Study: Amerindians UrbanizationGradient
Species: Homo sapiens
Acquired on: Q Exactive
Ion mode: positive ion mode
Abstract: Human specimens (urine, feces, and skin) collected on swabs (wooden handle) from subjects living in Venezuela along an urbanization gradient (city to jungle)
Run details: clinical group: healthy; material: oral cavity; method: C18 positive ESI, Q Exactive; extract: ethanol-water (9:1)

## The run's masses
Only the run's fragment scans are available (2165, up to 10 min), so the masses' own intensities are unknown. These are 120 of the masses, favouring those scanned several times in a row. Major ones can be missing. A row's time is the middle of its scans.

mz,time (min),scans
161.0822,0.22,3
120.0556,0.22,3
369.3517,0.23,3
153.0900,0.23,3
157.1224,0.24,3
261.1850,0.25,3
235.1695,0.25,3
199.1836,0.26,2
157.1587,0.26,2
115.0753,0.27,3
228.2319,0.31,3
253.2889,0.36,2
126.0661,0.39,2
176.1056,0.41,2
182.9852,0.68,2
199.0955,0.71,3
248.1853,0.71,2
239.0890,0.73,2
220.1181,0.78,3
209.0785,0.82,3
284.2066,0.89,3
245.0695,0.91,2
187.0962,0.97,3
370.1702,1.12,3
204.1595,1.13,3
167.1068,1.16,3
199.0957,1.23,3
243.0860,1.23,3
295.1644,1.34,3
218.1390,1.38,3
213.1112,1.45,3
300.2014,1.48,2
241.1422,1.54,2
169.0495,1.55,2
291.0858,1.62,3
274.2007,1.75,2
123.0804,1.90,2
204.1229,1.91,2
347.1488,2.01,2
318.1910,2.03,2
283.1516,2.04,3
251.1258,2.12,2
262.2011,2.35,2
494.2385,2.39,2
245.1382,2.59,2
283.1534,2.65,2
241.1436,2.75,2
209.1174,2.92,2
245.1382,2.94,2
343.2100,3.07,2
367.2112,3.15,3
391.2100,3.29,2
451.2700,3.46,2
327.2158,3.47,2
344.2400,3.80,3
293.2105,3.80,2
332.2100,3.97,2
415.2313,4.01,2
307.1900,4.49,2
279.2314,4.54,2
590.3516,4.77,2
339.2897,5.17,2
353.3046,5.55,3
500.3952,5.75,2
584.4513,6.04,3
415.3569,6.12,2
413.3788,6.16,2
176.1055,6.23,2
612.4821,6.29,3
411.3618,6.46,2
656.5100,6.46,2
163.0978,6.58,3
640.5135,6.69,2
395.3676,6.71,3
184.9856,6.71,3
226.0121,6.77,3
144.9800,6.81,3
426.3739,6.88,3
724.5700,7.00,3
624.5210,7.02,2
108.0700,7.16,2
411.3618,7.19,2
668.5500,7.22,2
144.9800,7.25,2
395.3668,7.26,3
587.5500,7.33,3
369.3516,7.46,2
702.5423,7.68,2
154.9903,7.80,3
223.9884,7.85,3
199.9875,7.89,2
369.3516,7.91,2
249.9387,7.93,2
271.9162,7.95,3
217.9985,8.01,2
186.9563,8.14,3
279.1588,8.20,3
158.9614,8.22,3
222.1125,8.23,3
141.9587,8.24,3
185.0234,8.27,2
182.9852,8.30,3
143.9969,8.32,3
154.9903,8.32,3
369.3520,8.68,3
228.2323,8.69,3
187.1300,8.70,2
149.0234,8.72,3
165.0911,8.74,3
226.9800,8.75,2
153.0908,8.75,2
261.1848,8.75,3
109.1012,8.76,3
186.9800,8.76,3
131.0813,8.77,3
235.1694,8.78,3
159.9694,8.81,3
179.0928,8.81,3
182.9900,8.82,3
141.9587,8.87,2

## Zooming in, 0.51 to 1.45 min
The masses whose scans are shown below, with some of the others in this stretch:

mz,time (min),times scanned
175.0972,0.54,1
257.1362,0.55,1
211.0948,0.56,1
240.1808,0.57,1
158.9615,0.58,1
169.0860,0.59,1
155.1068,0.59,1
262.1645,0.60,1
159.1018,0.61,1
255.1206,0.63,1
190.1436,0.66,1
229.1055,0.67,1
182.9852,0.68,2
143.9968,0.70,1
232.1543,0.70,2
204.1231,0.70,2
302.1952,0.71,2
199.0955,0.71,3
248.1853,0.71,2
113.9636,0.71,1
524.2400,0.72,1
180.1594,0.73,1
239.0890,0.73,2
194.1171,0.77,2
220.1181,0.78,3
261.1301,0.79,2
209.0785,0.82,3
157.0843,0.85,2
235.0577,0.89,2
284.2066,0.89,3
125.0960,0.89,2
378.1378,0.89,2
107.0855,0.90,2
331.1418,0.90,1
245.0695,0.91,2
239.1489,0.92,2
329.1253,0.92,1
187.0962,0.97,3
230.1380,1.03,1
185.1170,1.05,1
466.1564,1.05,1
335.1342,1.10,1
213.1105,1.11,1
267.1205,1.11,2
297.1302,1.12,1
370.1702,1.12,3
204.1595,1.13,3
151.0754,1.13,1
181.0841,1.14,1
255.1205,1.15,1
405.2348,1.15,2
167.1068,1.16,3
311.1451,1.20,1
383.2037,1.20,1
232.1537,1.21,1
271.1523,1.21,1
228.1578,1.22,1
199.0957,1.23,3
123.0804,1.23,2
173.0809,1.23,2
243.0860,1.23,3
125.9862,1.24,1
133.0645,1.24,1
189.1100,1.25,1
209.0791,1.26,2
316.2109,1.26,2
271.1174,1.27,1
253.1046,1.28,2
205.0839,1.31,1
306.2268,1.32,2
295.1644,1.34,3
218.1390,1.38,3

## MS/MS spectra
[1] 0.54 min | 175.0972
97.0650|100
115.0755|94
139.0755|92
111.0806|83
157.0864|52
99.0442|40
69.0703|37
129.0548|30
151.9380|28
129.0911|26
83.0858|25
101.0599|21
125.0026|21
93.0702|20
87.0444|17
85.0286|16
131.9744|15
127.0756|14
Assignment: Likely formula C8H14O4 ([M+H]+, ion C8H15O4+).
Peak assignments:
- 69.0703 = C5H9+ loss of C3H6O4
- 83.0858 = C6H11+ loss of C2H4O4
- 85.0286 = C4H5O2+ loss of C4H10O2
- 87.0444 = C4H7O2+ loss of C4H8O2
- 93.0702 = C7H9+
- 97.0650 = C6H9O+ loss of C2H6O3
- 99.0442 = C5H7O2+ loss of C3H8O2
- 101.0599 = C5H9O2+ loss of C3H6O2
- 111.0806 = C7H11O+ loss of CH2O2 + H2O
- 115.0755 = C6H11O2+ loss of C2H4O2
- 127.0756 = C7H11O2+ loss of CH4O2
- 129.0548 = C6H9O3+ loss of C2H6O
- 129.0911 = C7H13O2+ loss of CH2O2
- 139.0755 = C8H11O2+ loss of 2 H2O
- 157.0864 = C8H13O3+ loss of H2O

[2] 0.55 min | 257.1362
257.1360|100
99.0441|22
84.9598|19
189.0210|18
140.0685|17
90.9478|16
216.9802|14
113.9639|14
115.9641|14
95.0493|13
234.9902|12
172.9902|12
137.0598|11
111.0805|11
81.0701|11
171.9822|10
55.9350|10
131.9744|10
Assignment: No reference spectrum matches. Formula: undetermined. Low-mass fragments fit 81.0701 C6H9+.

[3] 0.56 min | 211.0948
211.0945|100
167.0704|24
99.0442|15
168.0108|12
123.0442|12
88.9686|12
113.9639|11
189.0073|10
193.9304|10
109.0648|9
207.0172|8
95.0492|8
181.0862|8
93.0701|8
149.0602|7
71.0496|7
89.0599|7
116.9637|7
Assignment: Best ion formula, uncertain: C9H16NaO4+. The call may need more than this one scan.

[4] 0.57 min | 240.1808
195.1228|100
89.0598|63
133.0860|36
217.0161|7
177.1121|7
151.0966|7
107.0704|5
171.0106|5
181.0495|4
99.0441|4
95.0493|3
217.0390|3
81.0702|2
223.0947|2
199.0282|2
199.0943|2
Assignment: Likely 3,6,9,12-Tetraoxatetradecan-1-ol, CCOCCOCCOCCOCCO (C10H22O5, [M+NH4]+). Likely class: Organooxygen compounds.
Peak assignments:
- 89.0598 = C4H9O2+
- 107.0704 = C4H11O3+ from *OCCOCCO
- 151.0966 = C6H15O4+ from *OCCOCCOCCO
- 177.1121 = C8H17O4+
- 195.1228 = C8H19O5+ loss of C2H7N
Candidates for C10H22O5 [M+NH4]+, with the chance of each:
- 0.72 3,6,9,12-Tetraoxatetradecan-1-ol, CCOCCOCCOCCOCCO
- 0.28 not listed

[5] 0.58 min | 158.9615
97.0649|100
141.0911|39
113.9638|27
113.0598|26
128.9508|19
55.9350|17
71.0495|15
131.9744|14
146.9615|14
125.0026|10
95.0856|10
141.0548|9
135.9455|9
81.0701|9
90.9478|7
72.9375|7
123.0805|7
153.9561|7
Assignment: Reads as salt cluster ion.

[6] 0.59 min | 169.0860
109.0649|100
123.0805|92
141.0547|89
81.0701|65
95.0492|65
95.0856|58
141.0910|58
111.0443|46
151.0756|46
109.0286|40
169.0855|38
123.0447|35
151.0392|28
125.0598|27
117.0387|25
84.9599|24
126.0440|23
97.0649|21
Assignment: Ion formula C9H13O3+; adduct and structure open. This scan alone may not settle the call.
Peak assignments:
- 81.0701 = C6H9+ loss of C3H4O3
- 95.0492 = C6H7O+ loss of C3H6O2
- 95.0856 = C7H11+ loss of C2H2O3
- 97.0649 = C6H9O+ loss of C3H4O2
- 109.0286 = C6H5O2+ loss of C3H8O
- 109.0649 = C7H9O+ loss of C2H4O2
- 111.0443 = C6H7O2+ loss of C3H6O
- 123.0447 = C7H7O2+ loss of C2H6O
- 125.0598 = C7H9O2+ loss of C2H4O
- 141.0547 = C7H9O3+ loss of C2H4
- 141.0910 = C8H13O2+ loss of CO
- 151.0756 = C9H11O2+ loss of H2O
- 169.0855 = C9H13O3+ (precursor)

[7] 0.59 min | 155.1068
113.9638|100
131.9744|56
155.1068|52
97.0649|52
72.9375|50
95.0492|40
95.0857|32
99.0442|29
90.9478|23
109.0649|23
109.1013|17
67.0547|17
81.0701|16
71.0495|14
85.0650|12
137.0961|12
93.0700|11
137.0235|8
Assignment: Likely formula C9H14O2 ([M+H]+, ion C9H15O2+).
Peak assignments:
- 67.0547 = C5H7+ loss of C4H8O2
- 71.0495 = C4H7O+ loss of C5H8O
- 81.0701 = C6H9+ loss of C3H6O2
- 85.0650 = C5H9O+ loss of C4H6O
- 93.0700 = C7H9+ loss of C2H6O2
- 95.0492 = C6H7O+ loss of C3H8O
- 95.0857 = C7H11+ loss of C2H4O2
- 97.0649 = C6H9O+ loss of C3H6O
- 99.0442 = C5H7O2+ loss of C4H8
- 109.0649 = C7H9O+ loss of C2H6O
- 109.1013 = C8H13+ loss of CH2O2
- 137.0961 = C9H13O+ loss of H2O
- 155.1068 = C9H15O2+ (precursor)

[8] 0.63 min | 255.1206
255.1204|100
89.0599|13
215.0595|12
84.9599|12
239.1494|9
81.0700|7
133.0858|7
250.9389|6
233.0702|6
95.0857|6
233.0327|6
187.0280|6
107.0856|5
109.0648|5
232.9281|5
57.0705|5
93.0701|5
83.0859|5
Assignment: Likely formula C11H20O5 ([M+Na]+, ion C11H20NaO5+).
Peak assignments:
- 57.0705 = C4H9+ loss of C7H11NaO5
- 81.0700 = C6H9+ loss of C5H11NaO5
- 83.0859 = C6H11+ loss of C5H9NaO5
- 89.0599 = C4H9O2+ loss of C7H11NaO3
- 93.0701 = C7H9+
- 95.0857 = C7H11+ loss of C4H9NaO5
- 107.0856 = C8H11+
- 109.0648 = C7H9O+
- 255.1204 = C11H20NaO5+ (precursor)

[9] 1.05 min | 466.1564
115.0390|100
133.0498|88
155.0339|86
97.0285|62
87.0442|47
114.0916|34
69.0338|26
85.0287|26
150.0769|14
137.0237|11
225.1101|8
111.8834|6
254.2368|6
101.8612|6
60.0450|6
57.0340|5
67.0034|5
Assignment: Ion formula C18H28NO13+; adduct and structure open.
Peak assignments:
- 57.0340 = C3H5O+
- 69.0338 = C4H5O+
- 85.0287 = C4H5O2+
- 87.0442 = C4H7O2+
- 97.0285 = C5H5O2+
- 115.0390 = C5H7O3+
- 133.0498 = C5H9O4+
- 137.0237 = C7H5O3+
- 150.0769 = C5H12NO4+
- 155.0339 = C7H7O4+

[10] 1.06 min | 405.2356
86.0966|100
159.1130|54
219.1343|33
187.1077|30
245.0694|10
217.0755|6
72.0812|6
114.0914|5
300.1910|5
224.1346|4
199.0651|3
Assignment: Likely formula C17H32N4O7 ([M+H]+, ion C17H33N4O7+). Likely class: Polypeptides.
Peak assignments:
- 72.0812 = C4H10N+
- 86.0966 = C5H12N+
- 114.0914 = C6H12NO+
- 159.1130 = C7H15N2O2+
- 187.1077 = C8H15N2O3+
- 217.0755 = C15H9N2+
- 219.1343 = C9H19N2O4+ loss of C8H14N2O3
- 300.1910 = C14H26N3O4+ loss of C3H7NO3
Candidates for C17H32N4O7 [M+H]+, with the chance of each:
- 0.44 CC(C)CC(NC(=O)C(NC(=O)C(N)CO)C(C)C)C(=O)NC(CO)C(=O)O
- 0.04 CCC(C)C(NC(=O)C(NC(=O)C(N)CO)C(C)C)C(=O)NC(CO)C(=O)O (in silico)
- 0.52 not listed

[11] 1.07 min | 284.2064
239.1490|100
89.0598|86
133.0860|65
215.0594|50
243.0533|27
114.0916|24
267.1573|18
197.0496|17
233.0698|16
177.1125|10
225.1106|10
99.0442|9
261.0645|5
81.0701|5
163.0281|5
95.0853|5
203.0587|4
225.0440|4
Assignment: Ion formula C12H30NO6+; adduct and structure open. Likely class: Organooxygen compounds.
Peak assignments:
- 81.0701 = C6H9+
- 89.0598 = C4H9O2+
- 95.0853 = C7H11+
- 99.0442 = C5H7O2+
- 239.1490 = C10H23O6+ loss of C2H7N

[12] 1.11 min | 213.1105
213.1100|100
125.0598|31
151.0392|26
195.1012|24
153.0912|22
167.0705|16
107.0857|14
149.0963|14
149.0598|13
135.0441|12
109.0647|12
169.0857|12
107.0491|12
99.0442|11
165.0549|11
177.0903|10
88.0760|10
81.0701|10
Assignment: Best ion formula, uncertain: C9H18NaO4+. The call may need more than this one scan.

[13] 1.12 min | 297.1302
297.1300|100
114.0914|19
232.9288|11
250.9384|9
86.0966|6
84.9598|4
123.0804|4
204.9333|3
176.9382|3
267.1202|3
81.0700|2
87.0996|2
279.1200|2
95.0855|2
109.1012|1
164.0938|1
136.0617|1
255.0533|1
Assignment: Reads as inorganic or metal-containing ion. This scan alone may not settle the call.

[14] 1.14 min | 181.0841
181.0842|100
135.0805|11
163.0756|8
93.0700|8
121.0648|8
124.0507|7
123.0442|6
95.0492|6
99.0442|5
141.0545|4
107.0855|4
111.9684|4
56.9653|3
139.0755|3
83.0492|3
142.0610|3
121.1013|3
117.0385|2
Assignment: Best ion formula, uncertain: C8H14NaO3+. The call may need more than this one scan.

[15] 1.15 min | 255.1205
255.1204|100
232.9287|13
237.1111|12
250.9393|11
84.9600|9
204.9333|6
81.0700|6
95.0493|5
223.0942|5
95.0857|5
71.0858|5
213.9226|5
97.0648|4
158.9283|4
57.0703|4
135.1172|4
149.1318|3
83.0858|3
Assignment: Best ion formula, uncertain: C11H20NaO5+.

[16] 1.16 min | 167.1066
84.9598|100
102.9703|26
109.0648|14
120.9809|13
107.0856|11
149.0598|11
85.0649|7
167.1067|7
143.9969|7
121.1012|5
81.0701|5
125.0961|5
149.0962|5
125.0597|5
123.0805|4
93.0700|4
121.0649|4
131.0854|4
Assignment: Likely formula C10H14O2 ([M+H]+, ion C10H15O2+). Much of the strong signal is not assigned to this ion.

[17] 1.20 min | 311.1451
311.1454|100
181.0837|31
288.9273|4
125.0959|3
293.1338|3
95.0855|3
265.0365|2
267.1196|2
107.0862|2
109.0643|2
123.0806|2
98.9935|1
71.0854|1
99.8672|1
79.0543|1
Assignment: Best ion formula, uncertain: C14H24NaO6+. This scan alone may not settle the call.
Peak assignments:
- 71.0854 = C5H11+
- 79.0543 = C6H7+
- 95.0855 = C7H11+
- 107.0862 = C8H11+
- 109.0643 = C7H9O+
- 181.0837 = C8H14NaO3+ loss of C6H10O3
- 267.1196 = C12H20NaO5+ loss of C2H4O
- 311.1454 = C14H24NaO6+ (precursor)

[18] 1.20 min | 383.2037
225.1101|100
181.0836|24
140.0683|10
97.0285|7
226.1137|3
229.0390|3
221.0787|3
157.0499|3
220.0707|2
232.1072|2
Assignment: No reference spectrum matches. Candidate ion formulas, none certain: C18H32NaO7+ 0.38. Low-mass fragments fit 97.0285 C5H5O2+.

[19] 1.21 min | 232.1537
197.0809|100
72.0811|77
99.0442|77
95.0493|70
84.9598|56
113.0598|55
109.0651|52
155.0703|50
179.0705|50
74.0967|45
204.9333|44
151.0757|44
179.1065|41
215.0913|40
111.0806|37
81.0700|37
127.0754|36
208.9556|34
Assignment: Ion formula C11H22NO4+; adduct and structure open.
Peak assignments:
- 81.0700 = C6H9+ loss of C5H13NO4
- 95.0493 = C6H7O+
- 99.0442 = C5H7O2+ loss of C6H15NO2
- 109.0651 = C7H9O+
- 111.0806 = C7H11O+ loss of C4H11NO3
- 113.0598 = C6H9O2+ loss of C5H13NO2
- 127.0754 = C7H11O2+ loss of C4H11NO2
- 151.0757 = C9H11O2+
- 155.0703 = C8H11O3+
- 179.1065 = C11H15O2+ loss of 2 H2O + NH3

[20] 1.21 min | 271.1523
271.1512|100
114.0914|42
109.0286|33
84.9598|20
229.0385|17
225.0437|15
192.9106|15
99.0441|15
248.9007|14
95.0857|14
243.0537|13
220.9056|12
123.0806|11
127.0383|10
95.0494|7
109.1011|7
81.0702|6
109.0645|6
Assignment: Best ion formula, uncertain: C12H24NaO5+.

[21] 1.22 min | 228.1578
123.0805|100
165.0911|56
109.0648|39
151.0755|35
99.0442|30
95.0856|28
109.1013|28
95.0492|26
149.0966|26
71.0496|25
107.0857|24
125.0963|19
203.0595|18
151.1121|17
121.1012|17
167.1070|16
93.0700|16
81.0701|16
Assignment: Likely formula C12H18O3 ([M+NH4]+, ion C12H22NO3+).
Peak assignments:
- 71.0496 = C4H7O+ loss of C8H15NO2
- 81.0701 = C6H9+ loss of C6H13NO3
- 93.0700 = C7H9+ loss of C5H13NO3
- 95.0492 = C6H7O+ loss of C6H15NO2
- 95.0856 = C7H11+ loss of C5H11NO3
- 99.0442 = C5H7O2+ loss of C7H15NO
- 107.0857 = C8H11+ loss of C4H11NO3
- 109.0648 = C7H9O+ loss of C5H13NO2
- 109.1013 = C8H13+ loss of C4H9NO3
- 149.0966 = C10H13O+
- 151.0755 = C9H11O2+
- 151.1121 = C10H15O+ loss of C2H7NO2
- 165.0911 = C10H13O2+
- 167.1070 = C10H15O2+ loss of C2H7NO

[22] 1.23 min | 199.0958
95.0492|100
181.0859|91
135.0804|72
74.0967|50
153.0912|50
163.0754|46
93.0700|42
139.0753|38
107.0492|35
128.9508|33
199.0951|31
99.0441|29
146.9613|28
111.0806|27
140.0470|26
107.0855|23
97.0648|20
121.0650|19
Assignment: Likely formula C10H14O4 ([M+H]+, ion C10H15O4+).
Peak assignments:
- 93.0700 = C7H9+ loss of C3H6O4
- 95.0492 = C6H7O+ loss of C4H8O3
- 97.0648 = C6H9O+ loss of C4H6O3
- 99.0441 = C5H7O2+ loss of C5H8O2
- 107.0492 = C7H7O+ loss of C3H8O3
- 107.0855 = C8H11+ loss of C2H4O4
- 111.0806 = C7H11O+ loss of C3H4O3
- 121.0650 = C8H9O+ loss of C2H6O3
- 139.0753 = C8H11O2+ loss of C2H4O2
- 140.0470 = C7H8O3+•
- 153.0912 = C9H13O2+ loss of CH2O2
- 163.0754 = C10H11O2+ loss of 2 H2O
- 181.0859 = C10H13O3+ loss of H2O
- 199.0951 = C10H15O4+ (precursor)

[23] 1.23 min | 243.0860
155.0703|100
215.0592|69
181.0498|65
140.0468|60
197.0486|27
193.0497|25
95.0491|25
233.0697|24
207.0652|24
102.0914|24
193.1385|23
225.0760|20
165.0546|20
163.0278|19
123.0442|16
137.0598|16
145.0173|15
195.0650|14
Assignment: Tentatively 2,3-dihydroxy-1-(4-hydroxy-3,5-dimethoxyphenyl)propan-1-one, COc1cc(C(=O)C(O)CO)cc(OC)c1O (C11H14O6, [M+H]+).
Peak assignments:
- 95.0491 = C6H7O+ loss of C5H8O5
- 123.0442 = C7H7O2+ loss of C4H8O4
- 137.0598 = C8H9O2+ loss of C3H6O4
- 140.0468 = C7H8O3+•
- 155.0703 = C8H11O3+ loss of C3H4O3
- 165.0546 = C9H9O3+ loss of C2H6O3
- 181.0498 = C9H9O4+ loss of C2H6O2
- 193.0497 = C10H9O4+
- 195.0650 = C10H11O4+ loss of CH4O2
- 207.0652 = C11H11O4+ loss of 2 H2O
- 225.0760 = C11H13O5+ loss of H2O
Candidates for C11H14O6 [M+H]+, with the chance of each:
- 0.55 2,3-dihydroxy-1-(4-hydroxy-3,5-dimethoxyphenyl)propan-1-one, COc1cc(C(=O)C(O)CO)cc(OC)c1O
- 0.04 methyl 2-hydroxy-2-(4-hydroxy-3,5-dimethoxyphenyl)acetate, COC(=O)C(O)c1cc(OC)c(O)c(OC)c1
- 0.03 syringylglycerol, COc1cc(C(=O)OCCO)cc(OC)c1O
- 0.38 not listed

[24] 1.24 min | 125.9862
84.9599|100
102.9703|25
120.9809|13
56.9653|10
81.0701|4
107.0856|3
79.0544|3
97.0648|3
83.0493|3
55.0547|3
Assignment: Likely calcium adduct ion: CaC3H4NO2+.

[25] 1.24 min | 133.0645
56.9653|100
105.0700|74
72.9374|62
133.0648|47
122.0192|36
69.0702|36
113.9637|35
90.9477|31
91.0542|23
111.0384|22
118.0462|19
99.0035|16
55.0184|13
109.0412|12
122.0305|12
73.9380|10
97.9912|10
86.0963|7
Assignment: Ion formula C9H9O+; adduct and structure open. Much of the strong signal is not assigned to this ion.

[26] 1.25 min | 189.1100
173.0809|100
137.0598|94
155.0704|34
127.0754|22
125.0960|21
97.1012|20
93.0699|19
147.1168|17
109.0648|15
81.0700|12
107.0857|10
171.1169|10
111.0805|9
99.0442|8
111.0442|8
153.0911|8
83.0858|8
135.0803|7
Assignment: Likely formula C9H16O4 ([M+H]+, ion C9H17O4+).
Peak assignments:
- 81.0700 = C6H9+ loss of C3H8O4
- 83.0858 = C6H11+ loss of C3H6O4
- 93.0699 = C7H9+
- 97.1012 = C7H13+ loss of C2H4O4
- 99.0442 = C5H7O2+ loss of C4H10O2
- 107.0857 = C8H11+
- 109.0648 = C7H9O+
- 111.0442 = C6H7O2+
- 111.0805 = C7H11O+ loss of C2H6O3
- 127.0754 = C7H11O2+ loss of C2H6O2
- 137.0598 = C8H9O2+
- 153.0911 = C9H13O2+ loss of 2 H2O
- 155.0704 = C8H11O3+
- 173.0809 = C8H13O4+ loss of CH4

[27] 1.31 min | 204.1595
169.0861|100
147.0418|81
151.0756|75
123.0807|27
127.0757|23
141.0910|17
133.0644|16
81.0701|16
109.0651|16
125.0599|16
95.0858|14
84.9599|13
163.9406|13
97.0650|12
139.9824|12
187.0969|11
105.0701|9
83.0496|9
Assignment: Likely formula C10H18O3 ([M+NH4]+, ion C10H22NO3+). Much of the strong signal is not assigned to this ion.

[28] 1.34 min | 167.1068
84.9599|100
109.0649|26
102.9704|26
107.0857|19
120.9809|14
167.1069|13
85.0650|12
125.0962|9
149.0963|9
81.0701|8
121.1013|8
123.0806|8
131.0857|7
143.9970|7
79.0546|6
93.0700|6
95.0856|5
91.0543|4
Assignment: Likely formula C10H14O2 ([M+H]+, ion C10H15O2+). Much of the strong signal is not assigned to this ion.

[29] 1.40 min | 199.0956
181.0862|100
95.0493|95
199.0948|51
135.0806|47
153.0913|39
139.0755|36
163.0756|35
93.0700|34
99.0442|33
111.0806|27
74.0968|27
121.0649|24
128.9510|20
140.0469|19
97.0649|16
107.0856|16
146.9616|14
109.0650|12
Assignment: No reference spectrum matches. Formula: undetermined. Precursor loses H2O to 181.0862, 2 H2O to 163.0756, CH2O2 to 153.0913, C2H4O2 to 139.0755. Low-mass fragments fit 121.0649 C8H9O+, 111.0806 C7H11O+, 109.0650 C7H9O+, 107.0856 C8H11+, 99.0442 C5H7O2+, 97.0649 C6H9O+, 95.0493 C6H7O+, 93.0700 C7H9+.

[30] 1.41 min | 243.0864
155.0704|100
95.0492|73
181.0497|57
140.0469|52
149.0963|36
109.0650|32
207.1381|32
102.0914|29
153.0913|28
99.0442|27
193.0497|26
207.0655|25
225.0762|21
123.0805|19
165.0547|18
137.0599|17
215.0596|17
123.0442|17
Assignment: Tentatively 2,3-dihydroxy-1-(4-hydroxy-3,5-dimethoxyphenyl)propan-1-one, COc1cc(C(=O)C(O)CO)cc(OC)c1O (C11H14O6, [M+H]+).
Peak assignments:
- 95.0492 = C6H7O+ loss of C5H8O5
- 99.0442 = C5H7O2+ loss of C6H8O4
- 109.0650 = C7H9O+ loss of C4H6O5
- 123.0442 = C7H7O2+ loss of C4H8O4
- 137.0599 = C8H9O2+ loss of C3H6O4
- 140.0469 = C7H8O3+•
- 153.0913 = C9H13O2+ loss of C2H2O4
- 155.0704 = C8H11O3+ loss of C3H4O3
- 165.0547 = C9H9O3+ loss of C2H6O3
- 181.0497 = C9H9O4+ loss of C2H6O2
- 193.0497 = C10H9O4+
- 207.0655 = C11H11O4+ loss of 2 H2O
- 225.0762 = C11H13O5+ loss of H2O
Candidates for C11H14O6 [M+H]+, with the chance of each:
- 0.53 2,3-dihydroxy-1-(4-hydroxy-3,5-dimethoxyphenyl)propan-1-one, COc1cc(C(=O)C(O)CO)cc(OC)c1O
- 0.03 methyl 2-hydroxy-2-(4-hydroxy-3,5-dimethoxyphenyl)acetate, COC(=O)C(O)c1cc(OC)c(O)c(OC)c1
- 0.44 not listed

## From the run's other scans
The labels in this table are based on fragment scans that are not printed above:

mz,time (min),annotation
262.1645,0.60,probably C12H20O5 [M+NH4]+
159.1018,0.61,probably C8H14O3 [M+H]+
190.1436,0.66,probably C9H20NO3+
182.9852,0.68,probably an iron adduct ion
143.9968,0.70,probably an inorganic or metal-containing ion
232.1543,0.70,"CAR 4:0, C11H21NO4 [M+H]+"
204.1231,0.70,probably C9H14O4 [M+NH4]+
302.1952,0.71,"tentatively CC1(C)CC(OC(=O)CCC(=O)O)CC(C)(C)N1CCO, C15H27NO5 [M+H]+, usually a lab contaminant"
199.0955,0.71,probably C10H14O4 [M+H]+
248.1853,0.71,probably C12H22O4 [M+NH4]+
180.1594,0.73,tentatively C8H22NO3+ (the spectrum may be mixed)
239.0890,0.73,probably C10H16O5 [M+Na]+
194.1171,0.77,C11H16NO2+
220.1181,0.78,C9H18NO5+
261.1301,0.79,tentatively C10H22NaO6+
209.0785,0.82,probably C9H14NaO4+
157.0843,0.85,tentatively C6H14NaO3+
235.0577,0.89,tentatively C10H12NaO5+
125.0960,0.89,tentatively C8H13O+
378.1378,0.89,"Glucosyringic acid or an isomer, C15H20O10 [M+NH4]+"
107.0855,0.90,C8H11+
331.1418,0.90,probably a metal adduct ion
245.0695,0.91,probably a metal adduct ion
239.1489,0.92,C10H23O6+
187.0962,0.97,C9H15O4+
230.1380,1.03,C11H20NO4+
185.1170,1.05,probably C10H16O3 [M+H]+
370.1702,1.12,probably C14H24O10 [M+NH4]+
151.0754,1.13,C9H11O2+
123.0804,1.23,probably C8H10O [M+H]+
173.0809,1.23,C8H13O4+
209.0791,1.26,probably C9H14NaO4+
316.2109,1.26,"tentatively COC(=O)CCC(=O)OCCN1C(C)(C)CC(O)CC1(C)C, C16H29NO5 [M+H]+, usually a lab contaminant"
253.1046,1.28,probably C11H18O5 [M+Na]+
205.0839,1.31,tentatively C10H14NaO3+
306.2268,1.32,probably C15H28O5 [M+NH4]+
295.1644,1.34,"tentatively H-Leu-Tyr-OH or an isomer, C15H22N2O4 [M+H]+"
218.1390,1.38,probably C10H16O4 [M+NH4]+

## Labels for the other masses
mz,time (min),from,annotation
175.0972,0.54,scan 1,probably C8H14O4 [M+H]+
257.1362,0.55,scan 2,unlabelled
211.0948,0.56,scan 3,tentatively C9H16NaO4+
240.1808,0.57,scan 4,"likely 3,6,9,12-Tetraoxatetradecan-1-ol, C10H22O5 [M+NH4]+, usually a lab contaminant"
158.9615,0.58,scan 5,probably a salt cluster ion
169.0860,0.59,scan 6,probably C9H13O3+
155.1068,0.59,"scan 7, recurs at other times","probably C9H14O2 [M+H]+ (perhaps background, or a peak's tail)"
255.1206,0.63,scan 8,probably C11H20O5 [M+Na]+
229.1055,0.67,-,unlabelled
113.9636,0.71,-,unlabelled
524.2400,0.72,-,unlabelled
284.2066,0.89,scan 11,C12H30NO6+
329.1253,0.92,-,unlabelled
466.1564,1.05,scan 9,C18H28NO13+
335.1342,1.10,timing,probably [M+H-H2O]+ of the molecule that gives 370.1702 (C14H24O10)
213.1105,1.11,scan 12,tentatively C9H18NaO4+
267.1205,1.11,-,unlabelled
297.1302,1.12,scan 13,probably an inorganic or metal-containing ion
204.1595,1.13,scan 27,probably C10H18O3 [M+NH4]+ (the spectrum may be mixed)
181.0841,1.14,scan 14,tentatively C8H14NaO3+
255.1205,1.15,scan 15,tentatively C11H20NaO5+
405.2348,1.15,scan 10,probably C17H32N4O7 [M+H]+
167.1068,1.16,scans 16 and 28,probably C10H14O2 [M+H]+ (the spectrum may be mixed)
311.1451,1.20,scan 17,tentatively C14H24NaO6+
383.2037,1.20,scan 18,unlabelled
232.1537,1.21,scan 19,C11H22NO4+
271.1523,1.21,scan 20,tentatively C12H24NaO5+
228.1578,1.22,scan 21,probably C12H18O3 [M+NH4]+
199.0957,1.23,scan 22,probably C10H14O4 [M+H]+
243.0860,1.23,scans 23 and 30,"tentatively 2,3-dihydroxy-1-(4-hydroxy-3,5-dimethoxyphenyl)propan-1-one, C11H14O6 [M+H]+"
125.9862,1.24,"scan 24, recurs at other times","probably a calcium adduct ion (perhaps background, or a peak's tail)"
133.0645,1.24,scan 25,probably C9H9O+ (the spectrum may be mixed)
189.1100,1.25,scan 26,probably C9H16O4 [M+H]+
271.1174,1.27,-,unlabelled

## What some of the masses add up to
- At 1.12 min, 2 masses probably come from one molecule, C14H24O10: 370.1702 [M+NH4]+ and 335.1342 [M+H-H2O]+.